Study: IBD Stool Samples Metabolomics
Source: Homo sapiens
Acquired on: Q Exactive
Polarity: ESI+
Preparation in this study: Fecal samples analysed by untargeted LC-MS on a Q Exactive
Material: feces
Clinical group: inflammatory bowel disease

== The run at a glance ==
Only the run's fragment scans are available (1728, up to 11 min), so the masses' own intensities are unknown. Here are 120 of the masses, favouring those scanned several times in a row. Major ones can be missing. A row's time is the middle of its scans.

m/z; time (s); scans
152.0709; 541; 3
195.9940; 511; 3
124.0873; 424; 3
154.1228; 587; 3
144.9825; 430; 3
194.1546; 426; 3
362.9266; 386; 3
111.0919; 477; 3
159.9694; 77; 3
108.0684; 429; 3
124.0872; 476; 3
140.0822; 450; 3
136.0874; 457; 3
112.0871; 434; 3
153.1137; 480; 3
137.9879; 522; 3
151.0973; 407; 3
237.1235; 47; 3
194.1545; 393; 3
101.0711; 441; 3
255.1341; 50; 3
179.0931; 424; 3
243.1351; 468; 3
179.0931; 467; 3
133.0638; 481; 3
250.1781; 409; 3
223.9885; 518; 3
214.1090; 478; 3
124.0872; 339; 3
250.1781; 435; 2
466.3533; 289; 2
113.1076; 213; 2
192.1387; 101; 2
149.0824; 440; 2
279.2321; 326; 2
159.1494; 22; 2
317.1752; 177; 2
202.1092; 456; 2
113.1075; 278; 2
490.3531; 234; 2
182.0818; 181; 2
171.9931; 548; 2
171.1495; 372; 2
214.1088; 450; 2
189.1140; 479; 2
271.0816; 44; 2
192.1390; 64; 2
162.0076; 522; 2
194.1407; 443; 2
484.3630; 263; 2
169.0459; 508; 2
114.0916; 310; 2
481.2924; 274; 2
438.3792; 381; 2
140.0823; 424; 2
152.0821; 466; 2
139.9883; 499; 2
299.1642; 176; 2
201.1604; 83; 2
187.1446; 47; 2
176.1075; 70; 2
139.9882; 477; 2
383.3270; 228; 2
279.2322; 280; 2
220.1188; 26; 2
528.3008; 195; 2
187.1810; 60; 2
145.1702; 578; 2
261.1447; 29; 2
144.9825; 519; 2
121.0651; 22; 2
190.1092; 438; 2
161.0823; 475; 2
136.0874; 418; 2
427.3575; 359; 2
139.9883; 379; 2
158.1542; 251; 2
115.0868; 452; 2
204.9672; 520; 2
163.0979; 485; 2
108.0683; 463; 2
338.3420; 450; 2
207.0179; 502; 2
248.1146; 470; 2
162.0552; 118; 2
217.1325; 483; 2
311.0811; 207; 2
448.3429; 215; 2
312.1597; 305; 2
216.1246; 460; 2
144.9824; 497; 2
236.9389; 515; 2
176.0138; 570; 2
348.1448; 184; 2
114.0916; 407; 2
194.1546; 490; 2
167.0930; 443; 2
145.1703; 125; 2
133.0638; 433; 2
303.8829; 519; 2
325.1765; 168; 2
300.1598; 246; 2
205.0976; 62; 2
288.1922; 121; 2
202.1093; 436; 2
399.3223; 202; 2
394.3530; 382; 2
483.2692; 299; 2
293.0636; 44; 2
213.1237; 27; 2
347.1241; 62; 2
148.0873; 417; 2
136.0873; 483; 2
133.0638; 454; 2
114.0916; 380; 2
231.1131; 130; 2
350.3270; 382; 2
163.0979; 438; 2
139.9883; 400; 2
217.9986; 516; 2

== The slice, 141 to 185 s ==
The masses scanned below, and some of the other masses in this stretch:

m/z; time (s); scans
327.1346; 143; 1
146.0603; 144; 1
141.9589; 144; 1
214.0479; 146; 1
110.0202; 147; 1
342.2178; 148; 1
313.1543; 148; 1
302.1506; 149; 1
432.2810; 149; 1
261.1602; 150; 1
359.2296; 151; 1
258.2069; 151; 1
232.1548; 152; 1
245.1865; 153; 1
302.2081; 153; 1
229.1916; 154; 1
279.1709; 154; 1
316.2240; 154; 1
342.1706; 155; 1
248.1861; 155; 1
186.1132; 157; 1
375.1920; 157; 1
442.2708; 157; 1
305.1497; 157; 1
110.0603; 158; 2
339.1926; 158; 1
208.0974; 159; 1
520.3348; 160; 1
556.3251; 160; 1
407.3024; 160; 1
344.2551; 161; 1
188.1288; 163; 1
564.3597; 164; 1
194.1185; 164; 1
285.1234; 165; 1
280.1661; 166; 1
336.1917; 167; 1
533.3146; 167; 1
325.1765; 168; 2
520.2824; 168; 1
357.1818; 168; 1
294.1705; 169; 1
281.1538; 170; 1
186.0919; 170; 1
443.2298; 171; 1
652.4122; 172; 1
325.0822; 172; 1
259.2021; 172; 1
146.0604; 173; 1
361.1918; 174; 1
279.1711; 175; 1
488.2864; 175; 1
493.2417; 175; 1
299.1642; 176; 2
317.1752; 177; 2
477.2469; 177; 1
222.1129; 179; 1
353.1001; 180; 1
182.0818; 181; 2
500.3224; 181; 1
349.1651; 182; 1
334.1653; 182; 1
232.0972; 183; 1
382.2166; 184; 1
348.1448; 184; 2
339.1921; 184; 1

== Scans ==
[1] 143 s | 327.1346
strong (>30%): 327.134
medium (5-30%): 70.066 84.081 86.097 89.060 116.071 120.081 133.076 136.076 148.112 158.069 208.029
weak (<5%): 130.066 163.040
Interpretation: Tentative composition C18H19N2O4+. A better scan would help confirm this. (p = 0.70).
Assigned peaks: 70.066 C4H8N+; 84.081 C5H10N+; 86.097 C5H12N+; 116.071 C5H10NO2+; 120.081 C8H10N+; 130.066 C9H8N+; 133.076 C8H9N2+; 136.076 C8H10NO+; 148.112 C10H14N+; 163.040 C9H7O3+; 327.134 C18H19N2O4+ precursor

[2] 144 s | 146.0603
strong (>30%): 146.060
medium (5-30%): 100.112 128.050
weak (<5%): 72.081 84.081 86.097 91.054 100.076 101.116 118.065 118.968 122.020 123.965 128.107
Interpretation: Ion formula C9H8NO+; adduct and structure open. A better scan would help confirm this.

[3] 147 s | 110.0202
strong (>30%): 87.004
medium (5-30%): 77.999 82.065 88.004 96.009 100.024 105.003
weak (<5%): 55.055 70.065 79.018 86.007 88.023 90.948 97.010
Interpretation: Reads as inorganic or metal-containing ion. (p = 0.91)

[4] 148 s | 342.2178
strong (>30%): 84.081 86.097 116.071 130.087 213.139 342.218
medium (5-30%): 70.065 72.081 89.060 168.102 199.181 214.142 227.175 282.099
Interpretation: Ranked ion formulas (unconfirmed): C20H28N3O2+ 0.64. Top candidate: [M+H]+ of C20H27N3O2. Assuming C20H28N3O2+: fragments: 227.175 C12H23N2O2+, 213.139 C14H17N2+, 199.181 C11H23N2O+, 168.102 C9H14NO2+, 130.087 C6H12NO2+, 116.071 C5H10NO2+, 86.097 C5H12N+, 84.081 C5H10N+, 72.081 C4H10N+, 70.065 C4H8N+. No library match.

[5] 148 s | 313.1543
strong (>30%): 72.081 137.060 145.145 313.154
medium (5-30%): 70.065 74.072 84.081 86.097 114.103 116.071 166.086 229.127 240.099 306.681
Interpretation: Ion C18H21N2O3+, likely [M+H]+ of C18H20N2O3; structure open. A better scan would help confirm this. (p = 0.81).
Assigned peaks: 70.065 C4H8N+; 72.081 C4H10N+; 84.081 C5H10N+; 86.097 C5H12N+; 116.071 C5H10NO2+; 137.060 C8H9O2+; 166.086 C9H12NO2+; 313.154 C18H21N2O3+ precursor
Chance of each structure for C18H20N2O3 [M+H]+: Phe-Phe, NC(Cc1ccccc1)C(=O)NC(Cc1ccccc1)C(=O)O 21%; none of these 79%

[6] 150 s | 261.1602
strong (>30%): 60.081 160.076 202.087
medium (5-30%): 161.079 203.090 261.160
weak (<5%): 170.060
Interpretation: Likely COC(=O)C(Cc1c[nH]c2ccccc12)[N+](C)(C)C (C15H21N2O2, [M]+). (p = 0.72). Class: Carboxylic acids and derivatives.
Assigned peaks: 60.081 C3H10N+ protonated trimethylamine; 160.076 C10H10NO+; 202.087 C12H12NO2+ (*C(Cc1c[nH]c2ccccc12)C(=O)OC); 261.160 C15H21N2O2+ precursor
Chance of each structure for C15H21N2O2 [M]+: COC(=O)C(Cc1c[nH]c2ccccc12)[N+](C)(C)C 72%; none of these 28%

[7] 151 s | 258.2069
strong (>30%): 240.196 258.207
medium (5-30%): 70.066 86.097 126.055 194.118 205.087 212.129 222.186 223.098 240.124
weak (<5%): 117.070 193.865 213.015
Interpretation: Tentative composition C14H28NO3+.

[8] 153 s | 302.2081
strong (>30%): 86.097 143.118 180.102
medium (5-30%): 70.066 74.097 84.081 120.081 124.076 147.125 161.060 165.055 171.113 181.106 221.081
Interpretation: Ion C14H28N3O4+, likely [M+H]+ of C14H27N3O4; structure open. (p = 0.91).
Assigned peaks: 70.066 C4H8N+; 74.097 C4H12N+; 84.081 C5H10N+; 86.097 C5H12N+; 120.081 C8H10N+; 124.076 C7H10NO+; 143.118 C7H15N2O+; 161.060 C10H9O2+; 165.055 C9H9O3+; 171.113 C8H15N2O2+
Chance of each structure for C14H27N3O4 [M+H]+: Gly-Ile-Ile, CCC(C)C(NC(=O)C(NC(=O)CN)C(C)CC)C(=O)O 7%; Gly-Leu-Ile, CCC(C)C(NC(=O)C(CC(C)C)NC(=O)CN)C(=O)O 4%; Gly-Ile-Leu, CCC(C)C(NC(=O)CN)C(=O)NC(CC(C)C)C(=O)O 3%; none of these 86%

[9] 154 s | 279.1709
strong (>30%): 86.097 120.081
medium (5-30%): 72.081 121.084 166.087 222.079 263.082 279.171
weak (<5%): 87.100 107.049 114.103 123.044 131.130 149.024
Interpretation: Tentatively H-Leu-Phe-OH, CC(C)CC(N)C(=O)NC(Cc1ccccc1)C(=O)O or a related isomer (C15H22N2O3, [M+H]+). (p = 0.50). Class: Carboxylic acids and derivatives.
Assigned peaks: 72.081 C4H10N+; 86.097 C5H12N+; 120.081 C8H10N+; 166.087 C9H12NO2+; 279.171 C15H23N2O3+ precursor

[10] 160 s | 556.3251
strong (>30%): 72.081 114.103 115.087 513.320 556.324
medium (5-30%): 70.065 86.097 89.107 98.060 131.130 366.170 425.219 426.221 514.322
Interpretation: Ion C28H42N7O5+, likely [M+H]+ of C28H41N7O5; structure open. (p = 0.82).
Assigned peaks: 70.065 C4H8N+; 72.081 C4H10N+; 86.097 C5H12N+; 89.107 C4H13N2+; 98.060 C5H8NO+; 114.103 C5H12N3+; 115.087 C5H11N2O+; 131.130 C5H15N4+; 366.170 C22H24NO4+; 425.219 C23H29N4O4+; 513.320 C27H41N6O4+; 556.324 C28H42N7O5+ precursor

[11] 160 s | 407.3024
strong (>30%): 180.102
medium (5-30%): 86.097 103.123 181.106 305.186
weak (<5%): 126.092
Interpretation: Ranked ion formulas (unconfirmed): C22H39N4O3+ 0.69. Top candidate: [M+H]+ of C22H38N4O3. Assuming C22H39N4O3+: assigned ions: 305.186 C17H25N2O3+, 180.102 C10H14NO2+, 103.123 C5H15N2+, 86.097 C5H12N+. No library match.

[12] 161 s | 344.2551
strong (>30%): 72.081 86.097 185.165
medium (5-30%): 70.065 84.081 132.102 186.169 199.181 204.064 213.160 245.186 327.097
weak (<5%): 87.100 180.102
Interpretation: Ion C17H34N3O4+, likely [M+H]+ of C17H33N3O4; structure open. (p = 0.98). Class: Polypeptides.
Assigned peaks: 70.065 C4H8N+; 72.081 C4H10N+; 84.081 C5H10N+; 86.097 C5H12N+; 132.102 C6H14NO2+; 180.102 C10H14NO2+; 185.165 C10H21N2O+; 199.181 C11H23N2O+; 213.160 C11H21N2O2+; 245.186 C12H25N2O3+
Chance of each structure for C17H33N3O4 [M+H]+: Val-Ile-Ile, CCC(C)C(NC(=O)C(NC(=O)C(N)C(C)C)C(C)CC)C(=O)O 6%; Val-Ile-Leu, CCC(C)C(NC(=O)C(N)C(C)C)C(=O)NC(CC(C)C)C(=O)O 4%; Val-Leu-Ile, CCC(C)C(NC(=O)C(CC(C)C)NC(=O)C(N)C(C)C)C(=O)O 3%; none of these 87%

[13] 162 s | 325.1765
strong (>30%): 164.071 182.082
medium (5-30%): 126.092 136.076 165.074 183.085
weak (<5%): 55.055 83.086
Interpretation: Tentative composition C16H25N2O5+. This spectrum alone may not be enough to confirm it. (p = 0.68).
Assigned peaks: 83.086 C6H11+; 126.092 C7H12NO+; 136.076 C8H10NO+; 164.071 C9H10NO2+; 182.082 C9H12NO3+

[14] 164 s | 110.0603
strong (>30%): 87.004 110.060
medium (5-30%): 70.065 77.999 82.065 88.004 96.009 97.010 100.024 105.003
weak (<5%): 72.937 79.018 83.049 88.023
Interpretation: Ion formula C6H8NO+; adduct and structure open. A better scan would help confirm this. Some main peaks are unassigned, so the spectrum may be mixed.

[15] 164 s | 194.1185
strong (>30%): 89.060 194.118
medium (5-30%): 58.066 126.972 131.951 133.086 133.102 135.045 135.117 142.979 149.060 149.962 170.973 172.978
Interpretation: Tentative composition C11H16NO2+. A better scan would help confirm this. (p = 0.77).
Assigned peaks: 58.066 C3H8N+; 133.102 C10H13+; 135.045 C8H7O2+; 135.117 C10H15+; 149.060 C9H9O2+; 194.118 C11H16NO2+ precursor

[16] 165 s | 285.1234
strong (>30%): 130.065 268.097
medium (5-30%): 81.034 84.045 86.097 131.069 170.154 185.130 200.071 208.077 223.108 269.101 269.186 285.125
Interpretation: Tentatively O=C(O)C(Cc1c[nH]c2ccccc12)NCc1ccco1 or a related isomer (C16H16N2O3, [M+H]+). (p = 0.66). Class: Carboxylic acids and derivatives.
Assigned peaks: 81.034 C5H5O+; 84.045 C4H6NO+; 130.065 C9H8N+; 200.071 C12H10NO2+; 208.077 C14H10NO+; 268.097 C16H14NO3+; 285.125 C16H17N2O3+ precursor
Chance of each structure for C16H16N2O3 [M+H]+: O=C(O)C(Cc1c[nH]c2ccccc12)NCc1ccco1 48%; none of these 52%

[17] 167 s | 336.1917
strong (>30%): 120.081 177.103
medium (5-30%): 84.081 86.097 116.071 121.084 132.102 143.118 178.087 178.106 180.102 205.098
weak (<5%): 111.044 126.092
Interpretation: Tentatively Gly-Leu-Phe, CC(C)CC(NC(=O)CN)C(=O)NC(Cc1ccccc1)C(=O)O or a related isomer (C17H25N3O4, [M+H]+). (p = 0.51).
Assigned peaks: 84.081 C5H10N+; 86.097 C5H12N+; 111.044 C6H7O2+; 116.071 C5H10NO2+; 120.081 C8H10N+; 126.092 C7H12NO+; 132.102 C6H14NO2+; 143.118 C7H15N2O+; 177.103 C10H13N2O+; 178.087 C10H12NO2+; 180.102 C10H14NO2+; 205.098 C11H13N2O2+
Chance of each structure for C17H25N3O4 [M+H]+: Gly-Leu-Phe, CC(C)CC(NC(=O)CN)C(=O)NC(Cc1ccccc1)C(=O)O 29%; Gly-Phe-Leu, CC(C)CC(NC(=O)C(Cc1ccccc1)NC(=O)CN)C(=O)O 5%; Gly-Phe-Ile, CCC(C)C(NC(=O)C(Cc1ccccc1)NC(=O)CN)C(=O)O 5%; Gly-Ile-Phe, CCC(C)C(NC(=O)CN)C(=O)NC(Cc1ccccc1)C(=O)O 5%; none of these 56%

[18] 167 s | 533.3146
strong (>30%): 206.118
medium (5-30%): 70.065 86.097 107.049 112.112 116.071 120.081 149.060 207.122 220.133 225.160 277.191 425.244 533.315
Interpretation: Fragments with one fitting formula: 120.081 C8H10N+, 116.071 C5H10NO2+, 112.112 C7H14N+, 107.049 C7H7O+, 86.097 C5H12N+, 70.065 C4H8N+. No confident formula. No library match.

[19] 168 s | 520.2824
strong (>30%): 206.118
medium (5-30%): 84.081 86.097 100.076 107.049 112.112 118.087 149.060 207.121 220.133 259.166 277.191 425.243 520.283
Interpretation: Fragments with one fitting formula: 118.087 C5H12NO2+, 112.112 C7H14N+, 107.049 C7H7O+, 100.076 C5H10NO+, 86.097 C5H12N+, 84.081 C5H10N+. No confident formula. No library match.

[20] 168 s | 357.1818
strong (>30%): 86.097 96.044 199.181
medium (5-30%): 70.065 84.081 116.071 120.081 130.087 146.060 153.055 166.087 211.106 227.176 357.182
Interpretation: Tentative composition C20H25N2O4+. Another ion of the same compound would help confirm this. (p = 0.56).
Assigned peaks: 70.065 C4H8N+; 84.081 C5H10N+; 86.097 C5H12N+; 96.044 C5H6NO+; 116.071 C5H10NO2+; 120.081 C8H10N+; 130.087 C6H12NO2+; 146.060 C9H8NO+; 153.055 C8H9O3+; 166.087 C9H12NO2+; 357.182 C20H25N2O4+ precursor

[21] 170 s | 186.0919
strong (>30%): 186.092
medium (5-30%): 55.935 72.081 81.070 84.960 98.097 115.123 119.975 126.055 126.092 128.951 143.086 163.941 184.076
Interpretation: Losses from the precursor: HNCO to 143.086. Fragments with one fitting formula: 143.086 C11H11+. No confident formula. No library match.

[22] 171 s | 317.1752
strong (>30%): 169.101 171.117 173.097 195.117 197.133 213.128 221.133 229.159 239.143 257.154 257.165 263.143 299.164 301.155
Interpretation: Losses from the precursor: H2O to 299.164, 3 H2O to 263.143, C2H4O2 to 257.154, C6H10O4 to 171.117. Fragments with one fitting formula: 171.117 C13H15+, 169.101 C13H13+. No confident formula. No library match.

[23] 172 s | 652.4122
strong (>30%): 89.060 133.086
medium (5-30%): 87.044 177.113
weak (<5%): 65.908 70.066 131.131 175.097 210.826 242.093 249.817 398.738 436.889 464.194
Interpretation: Likely HO-PEG14-OH, OCCOCCOCCOCCOCCOCCOCCOCCOCCOCCOCCOCCOCCOCCO (C28H58O15, [M+NH4]+). (p = 0.83). Class: Organooxygen compounds.
Assigned peaks: 87.044 C4H7O2+; 89.060 C4H9O2+ (*CCOCCO); 133.086 C6H13O3+ (*CCOCCOCCO); 177.113 C8H17O4+ (*CCOCCOCCOCCO)
Chance of each structure for C28H58O15 [M+NH4]+: HO-PEG14-OH, OCCOCCOCCOCCOCCOCCOCCOCCOCCOCCOCCOCCOCCOCCO 83%; none of these 17%

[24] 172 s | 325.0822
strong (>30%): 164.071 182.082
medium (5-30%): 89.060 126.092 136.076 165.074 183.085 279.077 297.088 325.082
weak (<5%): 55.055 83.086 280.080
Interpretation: Tentative composition C17H13N2O5+. A better scan would help confirm this.

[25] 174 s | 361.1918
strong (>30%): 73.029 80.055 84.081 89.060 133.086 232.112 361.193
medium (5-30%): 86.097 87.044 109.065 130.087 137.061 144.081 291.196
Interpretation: Fragments with one fitting formula: 144.081 C10H10N+, 137.061 C8H9O2+, 133.086 C6H13O3+, 130.087 C6H12NO2+, 109.065 C7H9O+, 89.060 C4H9O2+, 87.044 C4H7O2+, 86.097 C5H12N+, 84.081 C5H10N+, 73.029 C3H5O2+. No confident formula. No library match.

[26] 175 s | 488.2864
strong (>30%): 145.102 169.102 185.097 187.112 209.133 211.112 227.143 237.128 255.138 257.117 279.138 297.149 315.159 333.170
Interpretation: Fragments with one fitting formula: 169.102 C13H13+, 145.102 C11H13+. No confident formula. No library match.

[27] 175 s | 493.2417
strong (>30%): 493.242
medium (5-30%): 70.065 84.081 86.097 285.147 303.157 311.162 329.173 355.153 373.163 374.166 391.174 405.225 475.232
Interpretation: Losses from the precursor: H2O to 475.232. Fragments with one fitting formula: 86.097 C5H12N+, 84.081 C5H10N+, 70.065 C4H8N+. No confident formula. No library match.

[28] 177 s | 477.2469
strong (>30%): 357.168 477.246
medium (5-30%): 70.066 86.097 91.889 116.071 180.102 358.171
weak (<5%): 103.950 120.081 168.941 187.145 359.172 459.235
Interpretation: Fragments with one fitting formula: 116.071 C5H10NO2+, 86.097 C5H12N+, 70.066 C4H8N+. No confident formula. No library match.

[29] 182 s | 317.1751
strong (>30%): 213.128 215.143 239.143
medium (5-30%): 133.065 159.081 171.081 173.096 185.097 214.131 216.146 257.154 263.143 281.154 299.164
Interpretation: Ion formula C19H25O4+; adduct and structure open. (p = 1.00).
Assigned peaks: 133.065 C9H9O+; 159.081 C11H11O+; 171.081 C12H11O+; 173.096 C12H13O+; 185.097 C13H13O+; 213.128 C15H17O+; 215.143 C15H19O+; 239.143 C17H19O+; 257.154 C17H21O2+; 263.143 C19H19O+; 281.154 C19H21O2+; 299.164 C19H23O3+

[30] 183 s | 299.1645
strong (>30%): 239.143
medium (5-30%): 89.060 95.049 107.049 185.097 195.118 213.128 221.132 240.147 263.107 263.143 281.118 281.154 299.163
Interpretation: Ion formula C19H23O3+; adduct and structure open. (p = 1.00).
Assigned peaks: 95.049 C6H7O+; 107.049 C7H7O+; 185.097 C13H13O+; 195.118 C15H15+; 213.128 C15H17O+; 221.132 C17H17+; 239.143 C17H19O+; 263.143 C19H19O+; 281.154 C19H21O2+; 299.163 C19H23O3+ precursor

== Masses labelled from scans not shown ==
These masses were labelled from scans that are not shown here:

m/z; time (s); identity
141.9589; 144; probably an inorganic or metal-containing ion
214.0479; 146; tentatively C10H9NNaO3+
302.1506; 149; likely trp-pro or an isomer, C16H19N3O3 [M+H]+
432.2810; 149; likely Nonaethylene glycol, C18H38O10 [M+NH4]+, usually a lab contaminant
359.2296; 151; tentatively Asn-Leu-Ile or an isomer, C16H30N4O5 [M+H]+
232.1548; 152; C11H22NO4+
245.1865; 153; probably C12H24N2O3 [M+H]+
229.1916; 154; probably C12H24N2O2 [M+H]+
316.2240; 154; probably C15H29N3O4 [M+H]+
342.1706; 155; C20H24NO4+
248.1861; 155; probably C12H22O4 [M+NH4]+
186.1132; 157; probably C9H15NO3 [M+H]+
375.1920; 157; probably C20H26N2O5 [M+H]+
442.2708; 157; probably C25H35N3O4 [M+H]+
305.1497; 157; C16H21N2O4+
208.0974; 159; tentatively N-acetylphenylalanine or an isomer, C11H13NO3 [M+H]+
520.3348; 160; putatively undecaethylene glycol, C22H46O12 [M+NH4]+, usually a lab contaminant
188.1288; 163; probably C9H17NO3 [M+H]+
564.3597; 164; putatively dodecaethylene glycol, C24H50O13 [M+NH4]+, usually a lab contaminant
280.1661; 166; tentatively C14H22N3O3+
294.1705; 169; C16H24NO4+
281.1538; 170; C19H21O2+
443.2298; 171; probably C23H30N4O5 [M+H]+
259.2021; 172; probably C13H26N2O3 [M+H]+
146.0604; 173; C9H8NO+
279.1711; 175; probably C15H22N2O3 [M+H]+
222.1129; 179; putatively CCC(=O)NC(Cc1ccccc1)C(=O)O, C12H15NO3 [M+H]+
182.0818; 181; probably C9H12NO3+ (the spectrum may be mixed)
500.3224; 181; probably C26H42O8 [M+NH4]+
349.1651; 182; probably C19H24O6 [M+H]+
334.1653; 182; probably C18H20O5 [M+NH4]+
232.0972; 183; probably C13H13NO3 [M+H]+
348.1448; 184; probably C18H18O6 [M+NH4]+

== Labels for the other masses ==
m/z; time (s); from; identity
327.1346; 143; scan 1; tentatively C18H19N2O4+
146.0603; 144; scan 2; probably C9H8NO+
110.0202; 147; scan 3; probably an inorganic or metal-containing ion
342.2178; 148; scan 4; unknown
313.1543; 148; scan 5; probably C18H20N2O3 [M+H]+
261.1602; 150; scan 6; likely COC(=O)C(Cc1c[nH]c2ccccc12)[N+](C)(C)C, C15H21N2O2 [M]+
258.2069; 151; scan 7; tentatively C14H28NO3+
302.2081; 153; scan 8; probably C14H27N3O4 [M+H]+
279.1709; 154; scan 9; tentatively H-Leu-Phe-OH or an isomer, C15H22N2O3 [M+H]+
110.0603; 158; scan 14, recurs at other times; probably C6H8NO+ (the spectrum may be mixed) (perhaps background, or a peak's tail)
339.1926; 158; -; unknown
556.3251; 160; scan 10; probably C28H41N7O5 [M+H]+
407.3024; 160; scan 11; unknown
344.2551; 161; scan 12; probably C17H33N3O4 [M+H]+
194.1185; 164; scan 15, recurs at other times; tentatively C11H16NO2+ (perhaps background, or a peak's tail)
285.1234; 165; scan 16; tentatively O=C(O)C(Cc1c[nH]c2ccccc12)NCc1ccco1 or an isomer, C16H16N2O3 [M+H]+
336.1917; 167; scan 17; tentatively Gly-Leu-Phe or an isomer, C17H25N3O4 [M+H]+
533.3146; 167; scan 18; unknown
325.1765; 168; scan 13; tentatively C16H25N2O5+
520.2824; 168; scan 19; unknown
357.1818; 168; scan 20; tentatively C20H25N2O4+
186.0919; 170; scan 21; unknown
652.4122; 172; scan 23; likely HO-PEG14-OH, C28H58O15 [M+NH4]+, usually a lab contaminant
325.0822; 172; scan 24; tentatively C17H13N2O5+
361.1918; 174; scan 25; unknown
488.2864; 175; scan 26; unknown
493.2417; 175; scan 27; unknown
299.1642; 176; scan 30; C19H23O3+
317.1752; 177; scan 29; C19H25O4+
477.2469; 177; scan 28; unknown
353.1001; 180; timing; probably [M+Na]+ of the molecule that gives 348.1448 (C18H18O6)
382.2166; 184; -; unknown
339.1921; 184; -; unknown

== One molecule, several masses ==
- At 184 s, 2 masses probably come from one molecule, C18H18O6: 348.1448 [M+NH4]+ and 353.1001 [M+Na]+.